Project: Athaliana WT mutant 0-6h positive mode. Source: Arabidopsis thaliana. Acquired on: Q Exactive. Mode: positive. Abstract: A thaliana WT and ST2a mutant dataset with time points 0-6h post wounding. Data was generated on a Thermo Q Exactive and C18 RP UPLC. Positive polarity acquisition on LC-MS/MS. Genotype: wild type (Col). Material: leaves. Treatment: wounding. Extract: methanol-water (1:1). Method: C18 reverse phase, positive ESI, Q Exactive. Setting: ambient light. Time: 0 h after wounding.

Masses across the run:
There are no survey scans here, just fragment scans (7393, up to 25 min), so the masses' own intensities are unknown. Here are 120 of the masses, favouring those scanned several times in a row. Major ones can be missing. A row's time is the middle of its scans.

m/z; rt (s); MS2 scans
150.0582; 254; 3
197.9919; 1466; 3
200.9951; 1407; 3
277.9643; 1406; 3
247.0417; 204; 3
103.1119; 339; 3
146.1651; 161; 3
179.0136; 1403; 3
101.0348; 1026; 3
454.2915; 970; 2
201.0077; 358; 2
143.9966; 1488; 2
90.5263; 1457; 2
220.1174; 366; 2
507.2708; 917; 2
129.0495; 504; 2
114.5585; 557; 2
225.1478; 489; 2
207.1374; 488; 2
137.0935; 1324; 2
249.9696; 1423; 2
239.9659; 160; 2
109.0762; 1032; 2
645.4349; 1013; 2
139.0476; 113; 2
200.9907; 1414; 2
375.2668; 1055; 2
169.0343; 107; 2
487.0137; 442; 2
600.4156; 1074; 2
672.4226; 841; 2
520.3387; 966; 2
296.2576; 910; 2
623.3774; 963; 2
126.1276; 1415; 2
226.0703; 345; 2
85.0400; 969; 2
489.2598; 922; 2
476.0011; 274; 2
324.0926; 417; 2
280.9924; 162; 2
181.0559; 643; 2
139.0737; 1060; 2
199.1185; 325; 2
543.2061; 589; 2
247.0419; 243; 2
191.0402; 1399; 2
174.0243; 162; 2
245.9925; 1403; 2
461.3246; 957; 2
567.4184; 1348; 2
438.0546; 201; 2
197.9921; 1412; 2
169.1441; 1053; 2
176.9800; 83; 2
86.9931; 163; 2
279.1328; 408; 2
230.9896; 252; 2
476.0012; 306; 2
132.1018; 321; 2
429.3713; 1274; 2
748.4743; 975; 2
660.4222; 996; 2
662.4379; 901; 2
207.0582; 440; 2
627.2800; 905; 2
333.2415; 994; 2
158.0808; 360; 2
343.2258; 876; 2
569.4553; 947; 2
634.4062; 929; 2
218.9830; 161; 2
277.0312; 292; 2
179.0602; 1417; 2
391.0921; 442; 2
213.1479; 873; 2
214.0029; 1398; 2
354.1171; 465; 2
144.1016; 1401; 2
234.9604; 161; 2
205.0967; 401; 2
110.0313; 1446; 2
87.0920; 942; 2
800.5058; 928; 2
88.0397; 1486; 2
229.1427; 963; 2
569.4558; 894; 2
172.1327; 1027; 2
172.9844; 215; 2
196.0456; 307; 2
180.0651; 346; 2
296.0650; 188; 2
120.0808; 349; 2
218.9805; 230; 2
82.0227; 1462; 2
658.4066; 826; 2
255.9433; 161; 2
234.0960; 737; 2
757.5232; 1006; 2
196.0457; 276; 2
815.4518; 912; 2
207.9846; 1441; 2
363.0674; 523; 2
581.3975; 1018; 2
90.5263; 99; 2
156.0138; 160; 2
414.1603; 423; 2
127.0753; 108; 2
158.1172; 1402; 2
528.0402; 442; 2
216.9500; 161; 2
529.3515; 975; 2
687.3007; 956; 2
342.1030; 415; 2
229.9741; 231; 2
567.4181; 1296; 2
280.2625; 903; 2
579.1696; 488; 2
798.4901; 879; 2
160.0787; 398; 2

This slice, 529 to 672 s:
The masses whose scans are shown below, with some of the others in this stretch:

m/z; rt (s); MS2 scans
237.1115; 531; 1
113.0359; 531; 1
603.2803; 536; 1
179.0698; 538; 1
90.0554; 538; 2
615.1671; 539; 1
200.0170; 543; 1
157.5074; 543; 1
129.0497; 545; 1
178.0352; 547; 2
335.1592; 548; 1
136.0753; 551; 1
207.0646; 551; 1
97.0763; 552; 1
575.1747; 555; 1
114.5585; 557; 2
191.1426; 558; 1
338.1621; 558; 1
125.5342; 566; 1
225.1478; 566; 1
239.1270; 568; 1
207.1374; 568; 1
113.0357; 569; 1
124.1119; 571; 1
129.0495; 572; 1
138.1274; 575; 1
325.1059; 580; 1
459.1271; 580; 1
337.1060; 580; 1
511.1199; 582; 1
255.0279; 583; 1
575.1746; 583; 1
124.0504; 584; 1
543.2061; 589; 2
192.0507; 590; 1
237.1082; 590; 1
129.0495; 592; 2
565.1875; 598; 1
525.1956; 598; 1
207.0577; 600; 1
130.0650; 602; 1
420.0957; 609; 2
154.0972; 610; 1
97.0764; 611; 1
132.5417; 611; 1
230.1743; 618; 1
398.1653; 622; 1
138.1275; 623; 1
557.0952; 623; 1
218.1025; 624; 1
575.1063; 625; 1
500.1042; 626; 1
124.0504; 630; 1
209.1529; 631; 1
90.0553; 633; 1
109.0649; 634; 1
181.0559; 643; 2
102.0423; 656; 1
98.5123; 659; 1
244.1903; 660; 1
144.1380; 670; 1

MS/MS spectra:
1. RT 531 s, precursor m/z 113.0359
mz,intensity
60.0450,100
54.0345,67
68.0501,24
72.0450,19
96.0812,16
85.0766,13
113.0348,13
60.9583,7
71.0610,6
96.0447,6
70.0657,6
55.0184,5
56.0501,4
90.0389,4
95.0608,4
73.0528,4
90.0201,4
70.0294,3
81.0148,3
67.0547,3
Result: Ion C4H5N2O2+, likely [M+H]+ of C4H4N2O2; structure open. Some main peaks are unassigned, so the spectrum may be mixed.

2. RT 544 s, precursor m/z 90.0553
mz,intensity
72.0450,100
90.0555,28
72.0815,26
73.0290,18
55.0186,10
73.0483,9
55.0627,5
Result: Ion C3H8NO2+, likely [M+H]+ of C3H7NO2; structure open. Estimated probability 0.73.
Assigned peaks: 55.0186 = C3H3O+ loss of H2O + NH3 | 72.0450 = C3H6NO+ loss of H2O | 73.0290 = C3H5O2+ loss of NH3 | 90.0555 = precursor
Chance of each structure for C3H7NO2 [M+H]+: Alanine, CC(N)C(=O)O: 0.10 | 1-amino-1-hydroxypropan-2-one, CC(=O)C(N)O: 0.06 | Lactamide, CC(O)C(N)=O: 0.03 | something else: 0.81

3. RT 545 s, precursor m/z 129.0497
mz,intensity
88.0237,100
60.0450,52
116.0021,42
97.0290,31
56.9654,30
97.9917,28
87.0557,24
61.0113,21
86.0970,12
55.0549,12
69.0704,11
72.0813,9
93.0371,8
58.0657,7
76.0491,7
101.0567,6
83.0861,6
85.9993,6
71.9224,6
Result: By mass alone: 69.0704 C5H9+, 60.0450 C2H6NO+, 55.0549 C4H7+.

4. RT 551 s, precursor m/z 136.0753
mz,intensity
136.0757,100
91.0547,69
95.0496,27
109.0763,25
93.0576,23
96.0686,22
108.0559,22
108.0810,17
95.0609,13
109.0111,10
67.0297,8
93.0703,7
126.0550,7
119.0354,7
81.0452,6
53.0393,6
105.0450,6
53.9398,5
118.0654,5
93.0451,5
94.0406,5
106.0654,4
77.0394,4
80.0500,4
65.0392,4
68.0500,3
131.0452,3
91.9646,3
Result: Ion formula C8H10NO+; adduct and structure open. May be an in-source fragment.

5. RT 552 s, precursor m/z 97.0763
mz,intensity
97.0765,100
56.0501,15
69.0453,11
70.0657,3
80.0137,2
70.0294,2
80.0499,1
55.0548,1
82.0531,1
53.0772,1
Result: Ion formula probably C5H9N2+. May be an in-source fragment. Estimated probability 0.89.
Assigned peaks: 55.0548 = C4H7+ loss of CH2N2 | 56.0501 = C3H6N+ loss of C2H3N | 69.0453 = C3H5N2+ loss of C2H4 | 70.0657 = C4H8N+ loss of HCN | 80.0499 = C5H6N+ loss of NH3 | 97.0765 = precursor

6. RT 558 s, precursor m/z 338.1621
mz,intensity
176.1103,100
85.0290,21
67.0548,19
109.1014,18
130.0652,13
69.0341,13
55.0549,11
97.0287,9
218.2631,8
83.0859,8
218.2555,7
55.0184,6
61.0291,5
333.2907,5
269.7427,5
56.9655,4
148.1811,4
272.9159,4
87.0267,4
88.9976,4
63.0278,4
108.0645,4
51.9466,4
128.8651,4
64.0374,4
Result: Neutral losses: C6H10O5 to 176.1103. Formula candidates: C14H28NO6S+ 0.77. If right, neutral C14H27NO6S, [M+H]+. Under C14H28NO6S+: peaks explained: 176.1103 C8H18NOS+, 130.0652 C9H8N+, 109.1014 C8H13+, 97.0287 C5H5O2+, 87.0267 C4H7S+, 85.0290 C4H5O2+, 83.0859 C6H11+, 69.0341 C4H5O+, 67.0548 C5H7+, 61.0291 C2H5O2+, 55.0549 C4H7+, 55.0184 C3H3O+.

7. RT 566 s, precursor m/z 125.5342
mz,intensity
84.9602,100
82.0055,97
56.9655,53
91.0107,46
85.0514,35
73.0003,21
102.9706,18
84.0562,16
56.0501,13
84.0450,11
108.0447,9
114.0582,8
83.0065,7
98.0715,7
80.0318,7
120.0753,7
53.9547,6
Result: No confident match or formula.

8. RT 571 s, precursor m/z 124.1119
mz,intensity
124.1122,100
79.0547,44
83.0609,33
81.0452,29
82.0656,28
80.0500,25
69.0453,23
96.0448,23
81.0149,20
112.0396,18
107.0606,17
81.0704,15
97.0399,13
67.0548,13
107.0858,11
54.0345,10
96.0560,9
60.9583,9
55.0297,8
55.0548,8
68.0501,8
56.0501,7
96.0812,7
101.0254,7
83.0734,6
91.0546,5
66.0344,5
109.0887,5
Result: Ion C8H14N+, likely [M+H]+ of C8H13N; structure open.

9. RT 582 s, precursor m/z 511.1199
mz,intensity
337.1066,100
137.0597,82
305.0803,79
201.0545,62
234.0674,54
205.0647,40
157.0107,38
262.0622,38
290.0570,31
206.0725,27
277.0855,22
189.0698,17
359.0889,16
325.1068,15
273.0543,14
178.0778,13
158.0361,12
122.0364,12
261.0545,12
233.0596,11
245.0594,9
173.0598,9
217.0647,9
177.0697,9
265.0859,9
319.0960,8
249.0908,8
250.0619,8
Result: Tentatively COc1cc(C2Oc3c(OC)cc(C=CC(=O)OC(CC(=O)O)C(=O)O)cc3C2CO)ccc1O or a related isomer (C24H24O11, [M+Na]+). Estimated probability 0.52. Class: 2-arylbenzofuran flavonoids.
Assigned peaks: 122.0364 = C7H6O2+• | 137.0597 = C8H9O2+ | 157.0107 = C4H6NaO5+ | 158.0361 = C10H6O2+• | 173.0598 = C11H9O2+ | 177.0697 = C14H9+ | 178.0778 = C14H10+• | 189.0698 = C15H9+ | 201.0545 = C12H9O3+ | 205.0647 = C15H9O+ | 206.0725 = C15H10O+• | 217.0647 = C16H9O+ | 233.0596 = C16H9O2+ | 234.0674 = C16H10O2+• | 245.0594 = C17H9O2+ | 249.0908 = C17H13O2+ | 261.0545 = C17H9O3+ | 265.0859 = C17H13O3+ | 277.0855 = C16H14NaO3+ | 290.0570 = C16H11NaO4+• | 305.0803 = C17H14NaO4+ | 319.0960 = C18H16NaO4+ loss of C6H8O7 | 337.1066 = C18H18NaO5+ loss of C6H6O6 | 359.0889 = C20H16NaO5+ loss of C4H8O6
Chance of each structure for C24H24O11 [M+Na]+: COc1cc(C2Oc3c(OC)cc(C=CC(=O)OC(CC(=O)O)C(=O)O)cc3C2CO)ccc1O: 0.44 | something else: 0.56

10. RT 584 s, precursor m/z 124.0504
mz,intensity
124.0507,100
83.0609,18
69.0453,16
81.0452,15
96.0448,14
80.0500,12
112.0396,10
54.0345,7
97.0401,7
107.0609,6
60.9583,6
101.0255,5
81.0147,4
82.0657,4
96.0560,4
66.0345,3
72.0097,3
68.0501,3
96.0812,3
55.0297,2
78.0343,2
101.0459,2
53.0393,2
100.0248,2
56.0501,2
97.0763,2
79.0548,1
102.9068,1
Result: Ion formula probably C5H6N3O+. This spectrum alone may not be enough to confirm it.

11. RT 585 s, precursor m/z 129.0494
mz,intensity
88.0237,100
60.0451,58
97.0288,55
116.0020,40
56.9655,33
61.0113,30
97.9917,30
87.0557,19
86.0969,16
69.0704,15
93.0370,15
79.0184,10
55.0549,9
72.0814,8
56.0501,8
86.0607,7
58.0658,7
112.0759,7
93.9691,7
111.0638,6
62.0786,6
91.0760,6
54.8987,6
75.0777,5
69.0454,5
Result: By mass alone: 69.0704 C5H9+, 69.0454 C3H5N2+, 56.0501 C3H6N+, 55.0549 C4H7+.

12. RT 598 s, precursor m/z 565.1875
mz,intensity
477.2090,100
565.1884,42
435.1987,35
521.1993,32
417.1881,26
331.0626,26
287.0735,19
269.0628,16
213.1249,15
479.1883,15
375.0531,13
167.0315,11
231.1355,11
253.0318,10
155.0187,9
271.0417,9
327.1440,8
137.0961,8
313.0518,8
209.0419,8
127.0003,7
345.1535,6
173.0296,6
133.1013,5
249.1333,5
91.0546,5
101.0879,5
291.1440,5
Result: Ion C25H34NaO13+, likely [M+Na]+ of C25H34O13; structure open. Estimated probability 0.97.
Assigned peaks: 91.0546 = C7H7+ | 127.0003 = C3H4NaO4+ | 133.1013 = C10H13+ | 137.0961 = C9H13O+ | 167.0315 = C6H8NaO4+ | 209.0419 = C8H10NaO5+ | 213.1249 = C13H18NaO+ | 231.1355 = C13H20NaO2+ | 249.1333 = C11H21O6+ | 253.0318 = C9H10NaO7+ | 287.0735 = C10H16NaO8+ | 291.1440 = C13H23O7+ | 327.1440 = C16H23O7+ | 345.1535 = C14H26NaO8+ | 375.0531 = C12H16NaO12+ loss of C13H18O | 417.1881 = C21H30NaO7+ loss of C4H4O6 | 435.1987 = C21H32NaO8+ loss of C4H2O5 | 479.1883 = C22H32NaO10+ loss of C3H2O3 | 521.1993 = C24H34NaO11+ loss of CO2 | 565.1884 = precursor
Chance of each structure for C25H34O13 [M+Na]+: CC1=CC(=O)CC(C)(C)C1C=CC(C)OC1OC(COC(=O)CC(=O)O)C(O)C(OC(=O)CC(=O)O)C1O (in silico): 0.13 | something else: 0.87

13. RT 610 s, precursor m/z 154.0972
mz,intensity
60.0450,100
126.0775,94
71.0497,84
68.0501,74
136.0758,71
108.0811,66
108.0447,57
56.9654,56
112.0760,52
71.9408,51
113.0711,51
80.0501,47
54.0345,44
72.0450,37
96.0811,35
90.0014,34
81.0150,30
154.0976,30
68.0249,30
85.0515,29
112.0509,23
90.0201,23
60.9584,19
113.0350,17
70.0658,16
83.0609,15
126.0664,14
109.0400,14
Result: Ion formula probably C7H12N3O+. Estimated probability 0.83.
Assigned peaks: 54.0345 = C3H4N+ loss of C4H8N2O | 60.0450 = C2H6NO+ loss of C5H6N2 | 68.0501 = C4H6N+ loss of C3H6N2O | 70.0658 = C4H8N+ loss of C3H4N2O | 71.0497 = C4H7O+ loss of C3H5N3 | 72.0450 = C3H6NO+ loss of C4H6N2 | 80.0501 = C5H6N+ loss of C2H6N2O | 83.0609 = C4H7N2+ loss of C3H5NO | 96.0811 = C6H10N+ loss of CH2N2O | 108.0447 = C6H6NO+ loss of CH6N2 | 109.0400 = C5H5N2O+ loss of C2H7N | 112.0509 = C4H6N3O+ loss of C3H6 | 112.0760 = C6H10NO+ loss of CH2N2 | 113.0711 = C5H9N2O+ loss of C2H3N | 126.0664 = C5H8N3O+ loss of C2H4 | 154.0976 = precursor

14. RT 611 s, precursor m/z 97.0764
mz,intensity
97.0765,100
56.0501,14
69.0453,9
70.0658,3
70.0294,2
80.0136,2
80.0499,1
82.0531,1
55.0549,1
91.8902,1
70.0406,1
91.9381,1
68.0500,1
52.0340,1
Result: Neutral losses: NH3 to 80.0499, HCN to 70.0658, C2H4 to 69.0453. By mass alone: 80.0499 C5H6N+, 70.0658 C4H8N+, 69.0453 C3H5N2+, 68.0500 C4H6N+, 56.0501 C3H6N+, 55.0549 C4H7+. Often a marker: 70.0658 (proline immonium); isomers are possible.

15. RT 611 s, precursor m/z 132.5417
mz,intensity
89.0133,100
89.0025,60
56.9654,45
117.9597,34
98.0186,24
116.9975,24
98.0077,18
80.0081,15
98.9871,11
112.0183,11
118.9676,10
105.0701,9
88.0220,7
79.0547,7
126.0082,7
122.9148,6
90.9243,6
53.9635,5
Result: No annotation.

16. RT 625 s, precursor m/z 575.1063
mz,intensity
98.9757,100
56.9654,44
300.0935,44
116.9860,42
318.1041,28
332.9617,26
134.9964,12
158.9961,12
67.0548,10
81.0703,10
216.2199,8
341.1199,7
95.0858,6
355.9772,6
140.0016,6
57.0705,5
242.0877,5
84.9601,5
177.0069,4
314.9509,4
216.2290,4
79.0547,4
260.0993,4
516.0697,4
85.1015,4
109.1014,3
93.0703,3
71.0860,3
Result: By mass alone: 95.0858 C7H11+, 81.0703 C6H9+, 67.0548 C5H7+, 57.0705 C4H9+.

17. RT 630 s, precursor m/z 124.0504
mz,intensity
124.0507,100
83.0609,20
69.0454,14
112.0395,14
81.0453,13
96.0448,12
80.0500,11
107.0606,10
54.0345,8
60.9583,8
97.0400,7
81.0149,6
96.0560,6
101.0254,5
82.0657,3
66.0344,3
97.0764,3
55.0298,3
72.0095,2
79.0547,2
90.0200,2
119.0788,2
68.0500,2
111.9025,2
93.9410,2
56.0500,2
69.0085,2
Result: Ion formula probably C5H6N3O+. This spectrum alone may not be enough to confirm it.

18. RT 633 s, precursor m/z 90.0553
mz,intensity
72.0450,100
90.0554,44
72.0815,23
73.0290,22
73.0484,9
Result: Ion C3H8NO2+, likely [M+H]+ of C3H7NO2; structure open. Estimated probability 0.88.
Assigned peaks: 72.0450 = C3H6NO+ loss of H2O | 73.0290 = C3H5O2+ loss of NH3 | 90.0554 = precursor
Chance of each structure for C3H7NO2 [M+H]+: Alanine, CC(N)C(=O)O: 0.06 | 1-amino-1-hydroxypropan-2-one, CC(=O)C(N)O: 0.04 | something else: 0.90

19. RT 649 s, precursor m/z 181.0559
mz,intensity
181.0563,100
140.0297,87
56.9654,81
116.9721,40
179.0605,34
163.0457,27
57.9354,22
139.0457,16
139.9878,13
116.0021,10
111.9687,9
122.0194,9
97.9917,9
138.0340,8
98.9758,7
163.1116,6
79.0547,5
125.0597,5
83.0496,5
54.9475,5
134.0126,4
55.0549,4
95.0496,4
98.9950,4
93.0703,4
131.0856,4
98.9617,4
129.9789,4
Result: Neutral losses: H2O to 163.0457, C2H2O to 139.0457.

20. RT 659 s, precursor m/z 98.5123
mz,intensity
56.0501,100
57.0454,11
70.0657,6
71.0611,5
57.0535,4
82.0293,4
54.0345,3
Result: No confident match or formula.

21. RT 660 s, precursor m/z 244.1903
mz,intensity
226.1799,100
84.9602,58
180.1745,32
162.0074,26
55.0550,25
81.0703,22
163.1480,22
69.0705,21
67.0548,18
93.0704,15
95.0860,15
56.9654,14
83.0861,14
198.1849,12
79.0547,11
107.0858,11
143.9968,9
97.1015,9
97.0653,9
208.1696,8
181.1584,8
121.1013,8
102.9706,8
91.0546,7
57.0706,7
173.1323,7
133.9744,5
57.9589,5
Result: Ion C13H26NO3+, likely [M+H]+ of C13H25NO3; structure open. Estimated probability 0.91.
Assigned peaks: 55.0550 = C4H7+ loss of C9H19NO3 | 57.0706 = C4H9+ loss of C9H17NO3 | 67.0548 = C5H7+ loss of C8H19NO3 | 69.0705 = C5H9+ loss of C8H17NO3 | 79.0547 = C6H7+ | 81.0703 = C6H9+ loss of C7H17NO3 | 83.0861 = C6H11+ loss of C7H15NO3 | 91.0546 = C7H7+ | 93.0704 = C7H9+ | 95.0860 = C7H11+ loss of C6H15NO3 | 97.0653 = C6H9O+ loss of C7H17NO2 | 97.1015 = C7H13+ loss of C6H13NO3 | 107.0858 = C8H11+ | 121.1013 = C9H13+ | 163.1480 = C12H19+ | 173.1323 = C13H17+ | 180.1745 = C12H22N+ loss of CH2O2 + H2O | 181.1584 = C12H21O+ loss of CH5NO2 | 198.1849 = C12H24NO+ loss of CH2O2 | 208.1696 = C13H22NO+ loss of 2 H2O | 226.1799 = C13H24NO2+ loss of H2O
Chance of each structure for C13H25NO3 [M+H]+: 13-amino-13-oxotridecanoic acid, NC(=O)CCCCCCCCCCCC(=O)O (in silico): 0.19 | N-Undecanoylglycine, CCCCCCCCCCC(=O)NCC(=O)O: 0.05 | something else: 0.76

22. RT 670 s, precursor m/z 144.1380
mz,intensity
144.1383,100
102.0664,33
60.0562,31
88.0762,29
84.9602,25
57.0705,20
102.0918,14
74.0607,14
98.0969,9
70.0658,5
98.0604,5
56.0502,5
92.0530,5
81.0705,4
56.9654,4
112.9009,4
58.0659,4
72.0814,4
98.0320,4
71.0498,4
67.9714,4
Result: Ion C8H18NO+, likely [M+H]+ of C8H17NO; structure open. Estimated probability 0.93.
Assigned peaks: 56.0502 = C3H6N+ loss of C5H12O | 57.0705 = C4H9+ loss of C4H9NO | 58.0659 = C3H8N+ loss of C5H10O | 70.0658 = C4H8N+ loss of C4H10O | 71.0498 = C4H7O+ loss of C4H11N | 72.0814 = C4H10N+ loss of C4H8O | 74.0607 = C3H8NO+ loss of C5H10 | 81.0705 = C6H9+ | 88.0762 = C4H10NO+ loss of C4H8 | 98.0969 = C6H12N+ loss of C2H6O | 102.0918 = C5H12NO+ loss of C3H6 | 144.1383 = precursor
Chance of each structure for C8H17NO [M+H]+: Octanamide, CCCCCCCC(N)=O: 0.28 | something else: 0.72

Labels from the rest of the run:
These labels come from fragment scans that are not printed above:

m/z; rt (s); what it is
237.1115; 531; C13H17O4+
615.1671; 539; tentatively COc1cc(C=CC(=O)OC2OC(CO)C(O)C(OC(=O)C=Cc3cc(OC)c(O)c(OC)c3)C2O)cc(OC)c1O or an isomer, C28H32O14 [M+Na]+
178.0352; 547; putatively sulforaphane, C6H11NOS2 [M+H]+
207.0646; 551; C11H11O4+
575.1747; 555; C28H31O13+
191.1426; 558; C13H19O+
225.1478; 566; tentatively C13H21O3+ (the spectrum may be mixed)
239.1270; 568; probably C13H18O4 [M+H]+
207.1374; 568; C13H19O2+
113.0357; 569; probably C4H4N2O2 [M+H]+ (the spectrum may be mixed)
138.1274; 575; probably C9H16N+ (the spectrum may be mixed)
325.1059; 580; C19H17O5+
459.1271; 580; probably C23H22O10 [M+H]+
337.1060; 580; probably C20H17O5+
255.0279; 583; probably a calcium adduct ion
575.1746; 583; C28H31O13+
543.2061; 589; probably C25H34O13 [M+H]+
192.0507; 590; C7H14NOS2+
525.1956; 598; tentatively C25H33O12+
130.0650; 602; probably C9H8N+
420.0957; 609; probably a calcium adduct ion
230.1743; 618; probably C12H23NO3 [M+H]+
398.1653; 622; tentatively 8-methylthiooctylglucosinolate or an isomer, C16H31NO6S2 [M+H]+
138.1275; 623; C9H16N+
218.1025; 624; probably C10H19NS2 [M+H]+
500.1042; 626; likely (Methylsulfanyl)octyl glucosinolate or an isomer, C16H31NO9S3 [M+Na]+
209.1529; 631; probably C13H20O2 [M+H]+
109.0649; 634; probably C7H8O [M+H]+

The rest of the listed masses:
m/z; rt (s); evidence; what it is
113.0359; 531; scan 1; probably C4H4N2O2 [M+H]+ (the spectrum may be mixed)
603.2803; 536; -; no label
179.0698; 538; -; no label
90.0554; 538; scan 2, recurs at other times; probably C3H7NO2 [M+H]+ (perhaps background, or a peak's tail)
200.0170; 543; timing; probably [M+Na]+ of the molecule that gives 178.0352 (putatively sulforaphane)
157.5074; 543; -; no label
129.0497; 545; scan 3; no label
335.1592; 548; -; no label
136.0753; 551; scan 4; probably C8H10NO+
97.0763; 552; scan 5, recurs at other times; tentatively C5H9N2+ (perhaps background, or a peak's tail)
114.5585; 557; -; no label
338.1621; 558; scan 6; no label
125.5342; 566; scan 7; no label
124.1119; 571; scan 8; probably C8H13N [M+H]+
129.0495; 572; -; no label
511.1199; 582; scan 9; tentatively COc1cc(C2Oc3c(OC)cc(C=CC(=O)OC(CC(=O)O)C(=O)O)cc3C2CO)ccc1O or an isomer, C24H24O11 [M+Na]+
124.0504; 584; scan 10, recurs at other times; tentatively C5H6N3O+ (perhaps background, or a peak's tail)
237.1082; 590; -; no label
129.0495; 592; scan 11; no label
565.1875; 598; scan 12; probably C25H34O13 [M+Na]+
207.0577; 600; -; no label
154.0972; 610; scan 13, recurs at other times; tentatively C7H12N3O+ (perhaps background, or a peak's tail)
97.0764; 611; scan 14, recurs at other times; no label (perhaps background, or a peak's tail)
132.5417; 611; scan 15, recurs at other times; no label (perhaps background, or a peak's tail)
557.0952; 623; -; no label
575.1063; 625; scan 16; no label
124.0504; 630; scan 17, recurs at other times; tentatively C5H6N3O+ (perhaps background, or a peak's tail)
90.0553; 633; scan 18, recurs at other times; probably C3H7NO2 [M+H]+ (perhaps background, or a peak's tail)
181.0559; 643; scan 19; no label
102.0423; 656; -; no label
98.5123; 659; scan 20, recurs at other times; no label (perhaps background, or a peak's tail)
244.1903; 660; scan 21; probably C13H25NO3 [M+H]+
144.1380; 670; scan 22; probably C8H17NO [M+H]+

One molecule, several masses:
- At 547 s, 2 masses probably come from one molecule, putatively sulforaphane (C6H11NOS2): 178.0352 [M+H]+ and 200.0170 [M+Na]+.